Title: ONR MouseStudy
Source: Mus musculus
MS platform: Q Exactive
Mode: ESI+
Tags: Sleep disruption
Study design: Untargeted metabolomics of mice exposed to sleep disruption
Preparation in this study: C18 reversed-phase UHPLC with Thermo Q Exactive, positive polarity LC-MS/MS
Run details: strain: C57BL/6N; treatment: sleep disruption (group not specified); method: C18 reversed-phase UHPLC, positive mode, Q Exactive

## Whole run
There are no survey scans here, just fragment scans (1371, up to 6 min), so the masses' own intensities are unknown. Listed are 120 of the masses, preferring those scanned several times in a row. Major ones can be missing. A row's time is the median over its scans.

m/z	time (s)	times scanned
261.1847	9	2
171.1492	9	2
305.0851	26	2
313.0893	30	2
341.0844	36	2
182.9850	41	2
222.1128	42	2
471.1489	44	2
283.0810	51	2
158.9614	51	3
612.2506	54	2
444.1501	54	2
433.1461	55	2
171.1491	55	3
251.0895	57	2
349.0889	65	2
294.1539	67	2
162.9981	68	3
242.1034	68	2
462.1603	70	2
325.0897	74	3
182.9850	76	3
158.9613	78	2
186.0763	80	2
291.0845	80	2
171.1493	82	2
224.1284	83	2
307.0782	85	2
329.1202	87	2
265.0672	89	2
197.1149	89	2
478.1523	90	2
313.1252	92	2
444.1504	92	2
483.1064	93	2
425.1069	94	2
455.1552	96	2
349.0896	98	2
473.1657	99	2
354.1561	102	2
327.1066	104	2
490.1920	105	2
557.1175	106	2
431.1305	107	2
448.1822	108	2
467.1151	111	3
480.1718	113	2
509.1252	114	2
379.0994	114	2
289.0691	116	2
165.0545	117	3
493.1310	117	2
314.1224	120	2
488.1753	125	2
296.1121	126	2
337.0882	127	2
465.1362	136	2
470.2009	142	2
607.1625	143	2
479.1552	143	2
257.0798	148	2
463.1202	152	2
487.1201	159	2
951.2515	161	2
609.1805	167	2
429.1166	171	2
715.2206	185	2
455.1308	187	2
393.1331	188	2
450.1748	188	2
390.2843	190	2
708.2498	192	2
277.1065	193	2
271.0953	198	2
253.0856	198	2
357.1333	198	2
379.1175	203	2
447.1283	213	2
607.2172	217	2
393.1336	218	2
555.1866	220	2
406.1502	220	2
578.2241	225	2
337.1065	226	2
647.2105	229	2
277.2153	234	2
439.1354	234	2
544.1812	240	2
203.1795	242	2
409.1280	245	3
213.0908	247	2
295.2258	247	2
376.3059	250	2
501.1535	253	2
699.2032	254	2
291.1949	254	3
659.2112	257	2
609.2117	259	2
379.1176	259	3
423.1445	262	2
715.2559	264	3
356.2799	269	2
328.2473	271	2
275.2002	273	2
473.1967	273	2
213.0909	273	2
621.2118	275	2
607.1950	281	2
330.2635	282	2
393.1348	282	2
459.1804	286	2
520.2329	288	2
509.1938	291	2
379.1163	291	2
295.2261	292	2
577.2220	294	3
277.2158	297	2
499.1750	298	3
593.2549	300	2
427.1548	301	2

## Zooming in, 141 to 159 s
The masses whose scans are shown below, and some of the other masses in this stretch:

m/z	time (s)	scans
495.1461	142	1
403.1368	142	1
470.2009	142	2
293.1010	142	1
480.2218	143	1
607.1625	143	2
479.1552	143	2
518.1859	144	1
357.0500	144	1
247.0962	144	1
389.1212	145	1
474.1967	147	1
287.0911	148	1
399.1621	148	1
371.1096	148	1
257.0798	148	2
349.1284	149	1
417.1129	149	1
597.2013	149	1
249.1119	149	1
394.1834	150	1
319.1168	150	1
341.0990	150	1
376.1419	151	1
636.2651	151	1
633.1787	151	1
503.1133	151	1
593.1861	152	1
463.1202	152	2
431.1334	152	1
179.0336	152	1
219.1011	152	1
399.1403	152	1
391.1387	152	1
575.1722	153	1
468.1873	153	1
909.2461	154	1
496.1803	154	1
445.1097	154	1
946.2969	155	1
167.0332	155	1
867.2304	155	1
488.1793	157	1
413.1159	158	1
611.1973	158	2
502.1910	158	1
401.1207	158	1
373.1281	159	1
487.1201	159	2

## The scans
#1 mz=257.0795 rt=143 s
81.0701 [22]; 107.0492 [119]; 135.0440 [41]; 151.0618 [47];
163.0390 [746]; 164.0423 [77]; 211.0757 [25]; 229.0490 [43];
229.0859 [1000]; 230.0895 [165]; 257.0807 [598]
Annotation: C15H13O4+; most likely C15H12O4 as [M+H]+. No structure assigned. (p = 0.71).
Peak assignments:
  107.0492 C7H7O+
  135.0440 C8H7O2+
  163.0390 C9H7O3+ (C6H6O lost)
  229.0490 C13H9O4+ (C2H4 lost)
  229.0859 C14H13O3+ (CO lost)
  257.0807 C15H13O4+ (precursor)

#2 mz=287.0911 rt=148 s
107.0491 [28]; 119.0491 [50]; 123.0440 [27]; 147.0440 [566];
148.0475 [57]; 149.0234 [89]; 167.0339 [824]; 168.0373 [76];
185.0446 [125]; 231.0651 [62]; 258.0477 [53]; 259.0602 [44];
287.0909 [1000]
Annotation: [M+H]+ of Sakuranetin (C16H14O5); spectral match. COc1cc(O)c2c(c1)OC(c1ccc(O)cc1)CC2=O.
Peak assignments:
  107.0491 C7H7O+
  119.0491 C8H7O+
  123.0440 C7H7O2+
  167.0339 C8H7O4+
  287.0909 C16H15O5+ (precursor)

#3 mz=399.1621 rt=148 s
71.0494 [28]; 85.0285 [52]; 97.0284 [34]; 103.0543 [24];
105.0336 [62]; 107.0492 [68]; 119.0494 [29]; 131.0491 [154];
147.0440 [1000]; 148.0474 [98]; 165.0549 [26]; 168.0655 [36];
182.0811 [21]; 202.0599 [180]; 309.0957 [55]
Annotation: Fragments with one fitting formula: 85.0285 C4H5O2+.

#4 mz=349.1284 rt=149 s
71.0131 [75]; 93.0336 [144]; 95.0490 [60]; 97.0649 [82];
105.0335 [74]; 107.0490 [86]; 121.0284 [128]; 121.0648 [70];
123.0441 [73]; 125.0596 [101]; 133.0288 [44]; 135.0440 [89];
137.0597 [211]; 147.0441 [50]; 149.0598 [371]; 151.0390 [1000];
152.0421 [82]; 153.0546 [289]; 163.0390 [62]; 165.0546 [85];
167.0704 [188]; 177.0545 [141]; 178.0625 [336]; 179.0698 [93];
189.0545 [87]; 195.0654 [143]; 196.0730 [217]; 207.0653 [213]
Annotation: C18H21O7+; most likely C18H20O7 as [M+H]+. No structure assigned. (p = 0.96).
Peak assignments:
  71.0131 C3H3O2+
  93.0336 C6H5O+
  95.0490 C6H7O+
  97.0649 C6H9O+
  105.0335 C7H5O+
  107.0490 C7H7O+
  121.0284 C7H5O2+
  121.0648 C8H9O+
  123.0441 C7H7O2+
  125.0596 C7H9O2+
  133.0288 C8H5O2+
  135.0440 C8H7O2+
  137.0597 C8H9O2+
  149.0598 C9H9O2+
  151.0390 C8H7O3+
  153.0546 C8H9O3+
  163.0390 C9H7O3+
  165.0546 C9H9O3+
  167.0704 C9H11O3+
  177.0545 C10H9O3+
  178.0625 C10H10O3+•
  179.0698 C10H11O3+
  189.0545 C11H9O3+
  195.0654 C10H11O4+
  196.0730 C10H12O4+•
  207.0653 C11H11O4+
Ranked candidates for C18H20O7 [M+H]+:
  COc1cc(C(=O)C(CO)Oc2c(OC)cccc2OC)ccc1O (in silico), p=0.09
  COc1cc(C(=O)C(CO)Oc2ccc(CO)cc2OC)ccc1O (in silico), p=0.04
  not listed, p=0.87

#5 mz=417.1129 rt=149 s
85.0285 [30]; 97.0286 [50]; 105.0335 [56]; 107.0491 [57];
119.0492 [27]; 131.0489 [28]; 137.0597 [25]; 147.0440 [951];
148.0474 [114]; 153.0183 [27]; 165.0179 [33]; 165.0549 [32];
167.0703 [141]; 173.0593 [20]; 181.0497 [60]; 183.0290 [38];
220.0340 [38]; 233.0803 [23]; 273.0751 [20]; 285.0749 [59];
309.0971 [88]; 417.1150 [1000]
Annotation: Candidate ion formulas, none certain: C16H21N2O11+, score 0.31.

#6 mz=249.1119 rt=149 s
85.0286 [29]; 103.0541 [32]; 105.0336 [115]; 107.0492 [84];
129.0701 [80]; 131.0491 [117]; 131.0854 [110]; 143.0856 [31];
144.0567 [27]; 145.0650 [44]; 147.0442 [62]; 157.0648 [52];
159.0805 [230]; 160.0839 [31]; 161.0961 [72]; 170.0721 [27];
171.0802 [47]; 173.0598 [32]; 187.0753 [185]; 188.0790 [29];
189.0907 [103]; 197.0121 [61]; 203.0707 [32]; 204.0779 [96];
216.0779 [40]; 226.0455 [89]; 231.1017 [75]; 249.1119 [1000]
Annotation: Composition C14H17O4+; not identified further. (p = 1.00).
Peak assignments:
  85.0286 C4H5O2+
  103.0541 C8H7+
  105.0336 C7H5O+
  107.0492 C7H7O+
  129.0701 C10H9+
  131.0491 C9H7O+
  131.0854 C10H11+
  143.0856 C11H11+
  144.0567 C10H8O+•
  145.0650 C10H9O+
  157.0648 C11H9O+ (C3H8O3 lost)
  159.0805 C11H11O+ (C3H6O3 lost)
  161.0961 C11H13O+ (C3H4O3 lost)
  170.0721 C12H10O+•
  171.0802 C12H11O+ (C2H6O3 lost)
  173.0598 C11H9O2+ (C3H8O2 lost)
  187.0753 C12H11O2+ (C2H6O2 lost)
  189.0907 C12H13O2+ (C2H4O2 lost)
  203.0707 C12H11O3+ (C2H6O lost)
  204.0779 C12H12O3+•
  216.0779 C13H12O3+•
  231.1017 C14H15O3+ (H2O lost)
  249.1119 C14H17O4+ (precursor)

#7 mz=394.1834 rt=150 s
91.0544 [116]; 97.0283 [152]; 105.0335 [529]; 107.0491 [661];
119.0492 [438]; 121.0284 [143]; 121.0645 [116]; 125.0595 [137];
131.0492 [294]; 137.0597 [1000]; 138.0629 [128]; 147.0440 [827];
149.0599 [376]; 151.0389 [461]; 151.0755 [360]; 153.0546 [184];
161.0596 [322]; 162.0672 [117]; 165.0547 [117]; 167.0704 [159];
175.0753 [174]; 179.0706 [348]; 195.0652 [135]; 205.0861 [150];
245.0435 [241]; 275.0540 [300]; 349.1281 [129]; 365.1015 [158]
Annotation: Best ion formula, uncertain: C20H28NO7+. (p = 0.70).
Peak assignments:
  91.0544 C7H7+
  97.0283 C5H5O2+
  105.0335 C7H5O+
  107.0491 C7H7O+
  119.0492 C8H7O+
  121.0284 C7H5O2+
  121.0645 C8H9O+
  125.0595 C7H9O2+
  131.0492 C9H7O+
  137.0597 C8H9O2+
  149.0599 C9H9O2+
  151.0389 C8H7O3+
  151.0755 C9H11O2+
  153.0546 C8H9O3+
  161.0596 C10H9O2+
  162.0672 C10H10O2+•
  165.0547 C9H9O3+
  167.0704 C9H11O3+
  175.0753 C11H11O2+
  179.0706 C10H11O3+
  195.0652 C10H11O4+
  205.0861 C12H13O3+
  349.1281 C18H21O7+ (C2H7N lost)
Ranked candidates for C20H24O7 [M+NH4]+:
  COc1cc(C(O)C(CO)Oc2ccc(C=CCO)cc2OC)ccc1O, p=0.14
  not listed, p=0.86

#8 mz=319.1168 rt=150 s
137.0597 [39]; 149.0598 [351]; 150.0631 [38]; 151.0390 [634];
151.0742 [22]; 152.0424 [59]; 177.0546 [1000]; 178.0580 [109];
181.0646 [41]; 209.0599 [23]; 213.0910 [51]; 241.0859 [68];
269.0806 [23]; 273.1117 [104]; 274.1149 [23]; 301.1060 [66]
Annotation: C17H19O6+; most likely C17H18O6 as [M+H]+. No structure assigned. (p = 0.99).
Peak assignments:
  149.0598 C9H9O2+
  151.0390 C8H7O3+
  177.0546 C10H9O3+
  181.0646 C13H9O+
  213.0910 C14H13O2+
  241.0859 C15H13O3+ (C2H6O3 lost)
  273.1117 C16H17O4+ (CH2O2 lost)
  301.1060 C17H17O5+ (H2O lost)
Ranked candidates for C17H18O6 [M+H]+:
  COc1cc(C(=O)C(CO)c2ccc(O)c(OC)c2)ccc1O, p=0.41
  Erone, COc1cc(C(=O)C(CO)Oc2ccccc2OC)ccc1O, p=0.18
  COc1ccc(C(=O)C(O)Cc2ccc(O)c(OC)c2)c(O)c1, p=0.07
  COc1ccc(O)c(C(=O)C(CO)c2ccc(OC)c(O)c2)c1, p=0.04
  not listed, p=0.30

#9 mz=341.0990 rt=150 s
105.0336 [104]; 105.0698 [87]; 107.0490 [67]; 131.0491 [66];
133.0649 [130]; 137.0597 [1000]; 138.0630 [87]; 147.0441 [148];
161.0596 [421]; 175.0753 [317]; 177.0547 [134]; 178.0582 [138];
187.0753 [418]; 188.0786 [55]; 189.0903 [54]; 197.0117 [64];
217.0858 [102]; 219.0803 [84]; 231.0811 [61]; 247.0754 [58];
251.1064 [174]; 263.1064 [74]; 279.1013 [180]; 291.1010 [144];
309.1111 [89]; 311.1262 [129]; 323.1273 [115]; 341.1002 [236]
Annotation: Appears at about the same time as scan 8, and the two masses fit one molecule, C17H18O6, as [M+H]+ there and [M+Na]+ here. That would make the ion C17H18NaO6+.
Peak assignments:
  105.0336 C7H5O+
  105.0698 C8H9+
  107.0490 C7H7O+
  131.0491 C9H7O+
  133.0649 C9H9O+
  137.0597 C8H9O2+
  161.0596 C10H9O2+
  175.0753 C11H11O2+
  177.0547 C10H9O3+
  187.0753 C12H11O2+
  189.0903 C12H13O2+
  217.0858 C13H13O3+
  219.0803 C16H11O+
  247.0754 C17H11O2+
  341.1002 C17H18NaO6+ (precursor)

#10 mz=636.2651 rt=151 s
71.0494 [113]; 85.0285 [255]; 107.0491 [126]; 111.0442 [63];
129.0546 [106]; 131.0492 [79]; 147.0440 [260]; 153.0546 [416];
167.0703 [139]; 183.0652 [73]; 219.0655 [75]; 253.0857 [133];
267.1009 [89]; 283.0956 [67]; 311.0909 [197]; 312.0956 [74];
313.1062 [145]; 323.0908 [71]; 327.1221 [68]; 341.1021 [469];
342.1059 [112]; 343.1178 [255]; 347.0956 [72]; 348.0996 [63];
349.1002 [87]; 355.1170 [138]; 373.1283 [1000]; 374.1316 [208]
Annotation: Tentatively COc1cc(C(O)C(CO)Oc2c(OC)cc(C3Oc4c(OC)cc(C(O)C(O)CO)cc4C3CO)cc2OC)ccc1O or a related isomer (C31H38O13, [M+NH4]+). (p = 0.52).
Peak assignments:
  71.0494 C4H7O+
  85.0285 C4H5O2+
  107.0491 C7H7O+
  111.0442 C6H7O2+
  129.0546 C6H9O3+
  131.0492 C9H7O+
  153.0546 C8H9O3+
  167.0703 C9H11O3+
  183.0652 C9H11O4+
  219.0655 C12H11O4+
  253.0857 C16H13O3+
  267.1009 C17H15O3+
  283.0956 C17H15O4+
  311.0909 C18H15O5+
  313.1062 C18H17O5+
  323.0908 C19H15O5+
  327.1221 C19H19O5+
  341.1021 C19H17O6+
  343.1178 C19H19O6+
  347.0956 C14H19O10+
  355.1170 C20H19O6+
  373.1283 C20H21O7+
Ranked candidates for C31H38O13 [M+NH4]+:
  COc1cc(C(O)C(CO)Oc2c(OC)cc(C3Oc4c(OC)cc(C(O)C(O)CO)cc4C3CO)cc2OC)ccc1O, p=0.32
  not listed, p=0.68

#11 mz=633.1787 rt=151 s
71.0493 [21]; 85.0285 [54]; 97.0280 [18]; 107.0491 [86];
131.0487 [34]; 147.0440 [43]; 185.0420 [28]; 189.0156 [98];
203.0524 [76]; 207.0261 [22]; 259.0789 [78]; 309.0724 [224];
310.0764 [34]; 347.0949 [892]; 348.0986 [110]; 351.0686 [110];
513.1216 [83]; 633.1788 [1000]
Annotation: C28H34NaO15+; most likely C28H34O15 as [M+Na]+. No structure assigned. (p = 0.87). Class: Flavonoids.
Peak assignments:
  85.0285 C4H5O2+
  107.0491 C7H7O+
  189.0156 C8H6NaO4+
  203.0524 C6H12NaO6+
  259.0789 C9H16NaO7+
  309.0724 C16H14NaO5+
  347.0949 C12H20NaO10+
  351.0686 C14H16NaO9+
  633.1788 C28H34NaO15+ (precursor)
Ranked candidates for C28H34O15 [M+Na]+:
  COc1cc(O)c(C(=O)C=Cc2ccc(O)cc2)c(OC2OC(COC3OC(CO)C(O)C(O)C3O)C(O)C(O)C2O)c1 (in silico), p=0.10
  COc1cc2c(c(OC3OC(COC4OC(CO)C(O)C(O)C4O)C(O)C(O)C3O)c1)C(=O)CC(c1ccc(O)cc1)O2 (in silico), p=0.03
  not listed, p=0.87

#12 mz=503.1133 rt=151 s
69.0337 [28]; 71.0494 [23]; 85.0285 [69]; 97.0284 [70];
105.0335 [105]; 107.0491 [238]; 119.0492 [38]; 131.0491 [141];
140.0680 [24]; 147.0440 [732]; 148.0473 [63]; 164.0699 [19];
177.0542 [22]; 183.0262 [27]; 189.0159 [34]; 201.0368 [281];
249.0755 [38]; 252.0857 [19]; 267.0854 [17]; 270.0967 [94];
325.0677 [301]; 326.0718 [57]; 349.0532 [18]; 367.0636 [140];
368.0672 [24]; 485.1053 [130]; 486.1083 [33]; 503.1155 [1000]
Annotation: Neutral losses: H2O to 485.1053. Fragments with one fitting formula: 85.0285 C4H5O2+. Candidate ion formulas, none certain: C17H24N2NaO14+, score 0.32.

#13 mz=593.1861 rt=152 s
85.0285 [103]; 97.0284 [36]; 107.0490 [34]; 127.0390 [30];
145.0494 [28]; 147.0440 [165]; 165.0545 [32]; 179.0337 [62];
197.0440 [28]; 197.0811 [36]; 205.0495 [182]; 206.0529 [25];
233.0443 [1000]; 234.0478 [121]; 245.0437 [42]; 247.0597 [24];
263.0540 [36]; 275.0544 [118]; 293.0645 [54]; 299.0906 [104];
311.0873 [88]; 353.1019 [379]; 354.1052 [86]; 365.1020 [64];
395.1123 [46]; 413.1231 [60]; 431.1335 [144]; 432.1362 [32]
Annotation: C28H33O14+; most likely C28H32O14 as [M+H]+. No structure assigned. (p = 0.84).
Peak assignments:
  85.0285 C4H5O2+
  179.0337 C9H7O4+
  205.0495 C11H9O4+
  233.0443 C12H9O5+
  245.0437 C13H9O5+
  275.0544 C14H11O6+
  293.0645 C14H13O7+
  299.0906 C17H15O5+
  353.1019 C20H17O6+
  365.1020 C21H17O6+
  395.1123 C22H19O7+
  413.1231 C22H21O8+
  431.1335 C22H23O9+

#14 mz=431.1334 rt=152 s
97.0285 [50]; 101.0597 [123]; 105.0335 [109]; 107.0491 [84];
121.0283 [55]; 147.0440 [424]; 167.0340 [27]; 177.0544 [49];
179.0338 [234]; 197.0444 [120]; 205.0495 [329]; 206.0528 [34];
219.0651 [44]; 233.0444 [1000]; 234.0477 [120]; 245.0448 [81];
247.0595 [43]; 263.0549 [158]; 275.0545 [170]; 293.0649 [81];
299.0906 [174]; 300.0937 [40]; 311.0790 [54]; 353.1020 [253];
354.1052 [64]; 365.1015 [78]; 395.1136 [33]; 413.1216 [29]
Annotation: Best ion formula, uncertain: C22H23O9+. (p = 0.75).
Peak assignments:
  97.0285 C5H5O2+
  101.0597 C5H9O2+
  105.0335 C7H5O+
  107.0491 C7H7O+
  121.0283 C7H5O2+
  177.0544 C10H9O3+
  179.0338 C9H7O4+
  197.0444 C9H9O5+
  205.0495 C11H9O4+
  219.0651 C12H11O4+
  233.0444 C12H9O5+
  245.0448 C13H9O5+
  247.0595 C13H11O5+
  263.0549 C13H11O6+
  275.0545 C14H11O6+
  293.0649 C14H13O7+
  299.0906 C17H15O5+
  353.1020 C20H17O6+ (C2H6O3 lost)
  365.1015 C21H17O6+

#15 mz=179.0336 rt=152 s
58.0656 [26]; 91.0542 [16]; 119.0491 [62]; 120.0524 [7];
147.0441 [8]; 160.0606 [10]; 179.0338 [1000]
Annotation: C9H7O4+; most likely C9H6O4 as [M+H]+. No structure assigned. (p = 0.86).
Peak assignments:
  91.0542 C7H7+ (C2O4 lost)
  179.0338 C9H7O4+ (precursor)

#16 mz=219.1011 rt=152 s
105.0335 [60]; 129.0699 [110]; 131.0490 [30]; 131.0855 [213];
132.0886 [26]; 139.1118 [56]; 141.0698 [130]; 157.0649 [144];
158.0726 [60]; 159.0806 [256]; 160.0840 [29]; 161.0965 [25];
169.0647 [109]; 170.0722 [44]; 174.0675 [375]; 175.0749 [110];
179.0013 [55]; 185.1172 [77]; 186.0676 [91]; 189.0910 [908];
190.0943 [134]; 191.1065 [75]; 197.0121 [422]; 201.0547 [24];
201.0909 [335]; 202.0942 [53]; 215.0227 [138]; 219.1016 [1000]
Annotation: Composition C13H15O3+; not identified further. (p = 1.00).
Peak assignments:
  105.0335 C7H5O+
  129.0699 C10H9+ (C3H6O3 lost)
  131.0855 C10H11+ (C3H4O3 lost)
  141.0698 C11H9+ (C2H6O3 lost)
  157.0649 C11H9O+ (C2H6O2 lost)
  159.0806 C11H11O+ (C2H4O2 lost)
  169.0647 C12H9O+
  174.0675 C11H10O2+•
  175.0749 C11H11O2+ (C2H4O lost)
  189.0910 C12H13O2+ (CH2O lost)
  191.1065 C12H15O2+ (CO lost)
  201.0909 C13H13O2+ (H2O lost)
  219.1016 C13H15O3+ (precursor)

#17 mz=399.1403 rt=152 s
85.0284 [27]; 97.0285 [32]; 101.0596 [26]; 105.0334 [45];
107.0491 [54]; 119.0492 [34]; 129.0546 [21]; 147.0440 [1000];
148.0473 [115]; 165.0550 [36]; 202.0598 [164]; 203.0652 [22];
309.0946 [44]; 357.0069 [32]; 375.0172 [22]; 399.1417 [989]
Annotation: Best ion formula, uncertain: C20H24NaO7+. Another ion of the same compound would help confirm this. (p = 0.53).
Peak assignments:
  105.0334 C7H5O+
  107.0491 C7H7O+
  202.0598 C10H11NaO3+•
  309.0946 C13H18NaO7+ (C7H6 lost)
  399.1417 C20H24NaO7+ (precursor)

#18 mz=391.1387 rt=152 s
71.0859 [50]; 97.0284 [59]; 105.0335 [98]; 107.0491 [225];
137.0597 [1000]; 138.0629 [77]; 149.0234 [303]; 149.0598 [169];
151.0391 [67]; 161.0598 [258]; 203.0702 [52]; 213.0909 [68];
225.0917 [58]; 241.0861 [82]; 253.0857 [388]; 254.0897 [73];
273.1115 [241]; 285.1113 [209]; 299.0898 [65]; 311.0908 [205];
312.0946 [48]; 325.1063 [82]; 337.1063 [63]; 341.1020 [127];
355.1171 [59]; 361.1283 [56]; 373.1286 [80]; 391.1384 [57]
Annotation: C20H23O8+; most likely C20H22O8 as [M+H]+. No structure assigned. (p = 0.75).
Peak assignments:
  71.0859 C5H11+
  97.0284 C5H5O2+
  105.0335 C7H5O+
  107.0491 C7H7O+
  137.0597 C8H9O2+
  149.0234 C8H5O3+
  149.0598 C9H9O2+
  151.0391 C8H7O3+
  161.0598 C10H9O2+
  203.0702 C12H11O3+
  213.0909 C14H13O2+
  225.0917 C15H13O2+
  241.0861 C15H13O3+
  253.0857 C16H13O3+
  273.1115 C16H17O4+
  285.1113 C17H17O4+
  299.0898 C17H15O5+ (C3H8O3 lost)
  311.0908 C18H15O5+
  325.1063 C19H17O5+
  337.1063 C20H17O5+ (3 H2O lost)
  341.1020 C19H17O6+
  355.1171 C20H19O6+ (2 H2O lost)
  361.1283 C19H21O7+ (CH2O lost)
  373.1286 C20H21O7+ (H2O lost)
  391.1384 C20H23O8+ (precursor)
Ranked candidates for C20H22O8 [M+H]+:
  COc1cc(C2Oc3c(OC)cc(C(=O)C(O)CO)cc3C2CO)ccc1O, p=0.14
  not listed, p=0.86

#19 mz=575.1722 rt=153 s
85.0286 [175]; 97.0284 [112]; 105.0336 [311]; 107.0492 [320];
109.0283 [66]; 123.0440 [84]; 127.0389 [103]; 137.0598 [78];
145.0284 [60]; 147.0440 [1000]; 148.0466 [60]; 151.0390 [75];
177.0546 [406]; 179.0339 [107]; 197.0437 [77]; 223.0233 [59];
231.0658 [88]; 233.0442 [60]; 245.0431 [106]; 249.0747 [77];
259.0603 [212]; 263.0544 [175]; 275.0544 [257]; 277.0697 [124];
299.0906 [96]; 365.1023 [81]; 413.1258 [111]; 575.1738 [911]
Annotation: Fragments with one fitting formula: 85.0286 C4H5O2+. Candidate ion formulas, none certain: C28H31O13+, score 0.19; C23H31N2O15+, score 0.11.

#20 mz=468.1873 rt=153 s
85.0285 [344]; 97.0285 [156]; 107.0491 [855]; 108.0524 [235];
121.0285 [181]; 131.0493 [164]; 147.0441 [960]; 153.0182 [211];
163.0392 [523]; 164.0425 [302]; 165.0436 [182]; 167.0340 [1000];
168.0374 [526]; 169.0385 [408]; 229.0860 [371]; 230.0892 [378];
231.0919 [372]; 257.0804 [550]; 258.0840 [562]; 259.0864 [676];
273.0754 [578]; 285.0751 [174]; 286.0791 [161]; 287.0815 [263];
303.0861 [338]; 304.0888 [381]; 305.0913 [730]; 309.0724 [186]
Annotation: Best ion formula, uncertain: C22H30NO10+. (p = 0.57).
Peak assignments:
  85.0285 C4H5O2+
  97.0285 C5H5O2+
  107.0491 C7H7O+
  121.0285 C7H5O2+
  131.0493 C9H7O+
  153.0182 C7H5O4+
  163.0392 C9H7O3+
  167.0340 C8H7O4+
  229.0860 C14H13O3+
  257.0804 C15H13O4+
  273.0754 C15H13O5+
  303.0861 C16H15O6+
  305.0913 C15H15NO6+•

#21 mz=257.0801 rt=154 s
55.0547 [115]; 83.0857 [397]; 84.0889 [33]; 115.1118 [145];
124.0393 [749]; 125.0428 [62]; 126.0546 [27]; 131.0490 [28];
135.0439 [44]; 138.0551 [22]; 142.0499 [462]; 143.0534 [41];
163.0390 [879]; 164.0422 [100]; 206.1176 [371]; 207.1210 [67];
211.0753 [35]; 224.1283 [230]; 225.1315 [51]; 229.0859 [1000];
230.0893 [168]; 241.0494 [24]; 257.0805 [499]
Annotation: Best ion formula, uncertain: C15H13O4+.

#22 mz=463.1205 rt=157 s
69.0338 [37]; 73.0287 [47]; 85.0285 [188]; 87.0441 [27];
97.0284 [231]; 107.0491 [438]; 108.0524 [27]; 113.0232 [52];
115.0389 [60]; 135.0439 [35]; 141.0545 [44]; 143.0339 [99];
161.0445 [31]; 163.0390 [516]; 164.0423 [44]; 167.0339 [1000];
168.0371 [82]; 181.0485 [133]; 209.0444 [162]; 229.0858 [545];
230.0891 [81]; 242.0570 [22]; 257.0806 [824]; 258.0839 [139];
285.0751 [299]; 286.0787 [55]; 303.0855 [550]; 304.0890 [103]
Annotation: Best ion formula, uncertain: C22H23O11+. A better scan would help confirm this. (p = 0.58).
Peak assignments:
  73.0287 C3H5O2+
  85.0285 C4H5O2+
  97.0284 C5H5O2+
  107.0491 C7H7O+
  113.0232 C5H5O3+
  115.0389 C5H7O3+
  141.0545 C7H9O3+
  143.0339 C6H7O4+
  163.0390 C9H7O3+
  167.0339 C8H7O4+
  181.0485 C9H9O4+
  209.0444 C10H9O5+
  229.0858 C14H13O3+
  257.0806 C15H13O4+
  285.0751 C16H13O5+
  303.0855 C16H15O6+

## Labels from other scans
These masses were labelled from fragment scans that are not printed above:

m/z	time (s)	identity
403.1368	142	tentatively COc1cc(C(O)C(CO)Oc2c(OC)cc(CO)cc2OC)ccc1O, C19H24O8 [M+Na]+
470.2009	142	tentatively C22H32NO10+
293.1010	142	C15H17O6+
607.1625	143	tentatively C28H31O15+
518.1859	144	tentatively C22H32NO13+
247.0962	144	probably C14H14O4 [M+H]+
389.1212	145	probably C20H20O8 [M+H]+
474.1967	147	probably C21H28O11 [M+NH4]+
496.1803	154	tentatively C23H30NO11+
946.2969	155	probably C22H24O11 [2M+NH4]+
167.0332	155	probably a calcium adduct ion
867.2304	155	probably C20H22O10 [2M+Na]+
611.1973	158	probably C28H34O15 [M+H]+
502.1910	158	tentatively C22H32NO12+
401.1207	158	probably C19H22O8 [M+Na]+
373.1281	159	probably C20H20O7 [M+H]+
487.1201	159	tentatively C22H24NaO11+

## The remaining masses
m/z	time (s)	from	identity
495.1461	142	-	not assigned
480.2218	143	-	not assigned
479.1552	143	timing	probably [M+Na]+ of the molecule that gives 474.1967 (C21H28O11)
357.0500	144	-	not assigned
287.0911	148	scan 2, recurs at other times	putatively Sakuranetin, C16H14O5 [M+H]+ (perhaps background, or a peak's tail)
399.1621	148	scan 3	not assigned
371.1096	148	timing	probably [M+Na]+ of the molecule that gives 349.1284 (C18H20O7)
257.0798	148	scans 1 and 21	probably C15H12O4 [M+H]+
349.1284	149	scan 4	probably C18H20O7 [M+H]+
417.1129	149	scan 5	not assigned
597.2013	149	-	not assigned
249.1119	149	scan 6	C14H17O4+
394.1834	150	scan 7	tentatively C20H28NO7+
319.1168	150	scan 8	probably C17H18O6 [M+H]+
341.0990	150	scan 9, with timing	probably [M+Na]+ of the molecule that gives 319.1168 (C17H18O6)
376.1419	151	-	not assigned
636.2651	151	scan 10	tentatively COc1cc(C(O)C(CO)Oc2c(OC)cc(C3Oc4c(OC)cc(C(O)C(O)CO)cc4C3CO)cc2OC)ccc1O or an isomer, C31H38O13 [M+NH4]+
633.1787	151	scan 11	probably C28H34O15 [M+Na]+
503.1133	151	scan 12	not assigned
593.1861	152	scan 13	probably C28H32O14 [M+H]+
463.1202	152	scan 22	tentatively C22H23O11+
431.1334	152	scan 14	tentatively C22H23O9+
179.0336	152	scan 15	probably C9H6O4 [M+H]+
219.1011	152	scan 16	C13H15O3+
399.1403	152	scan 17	tentatively C20H24NaO7+
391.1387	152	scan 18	probably C20H22O8 [M+H]+
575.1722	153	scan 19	not assigned
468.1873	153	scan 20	tentatively C22H30NO10+
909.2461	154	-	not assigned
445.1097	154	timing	probably [M+Na]+ of the molecule that gives 867.2304 (C20H22O10)
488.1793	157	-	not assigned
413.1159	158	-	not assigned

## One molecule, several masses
- At 147 s, 2 masses probably come from one molecule, C21H28O11: 474.1967 [M+NH4]+ and 479.1552 [M+Na]+.
- At 149 s, 2 masses probably come from one molecule, C18H20O7: 349.1284 [M+H]+ and 371.1096 [M+Na]+.
- At 150 s, 2 masses probably come from one molecule, C17H18O6: 319.1168 [M+H]+ and 341.0990 [M+Na]+.
- At 155 s, 2 masses probably come from one molecule, C20H22O10: 867.2304 [2M+Na]+ and 445.1097 [M+Na]+.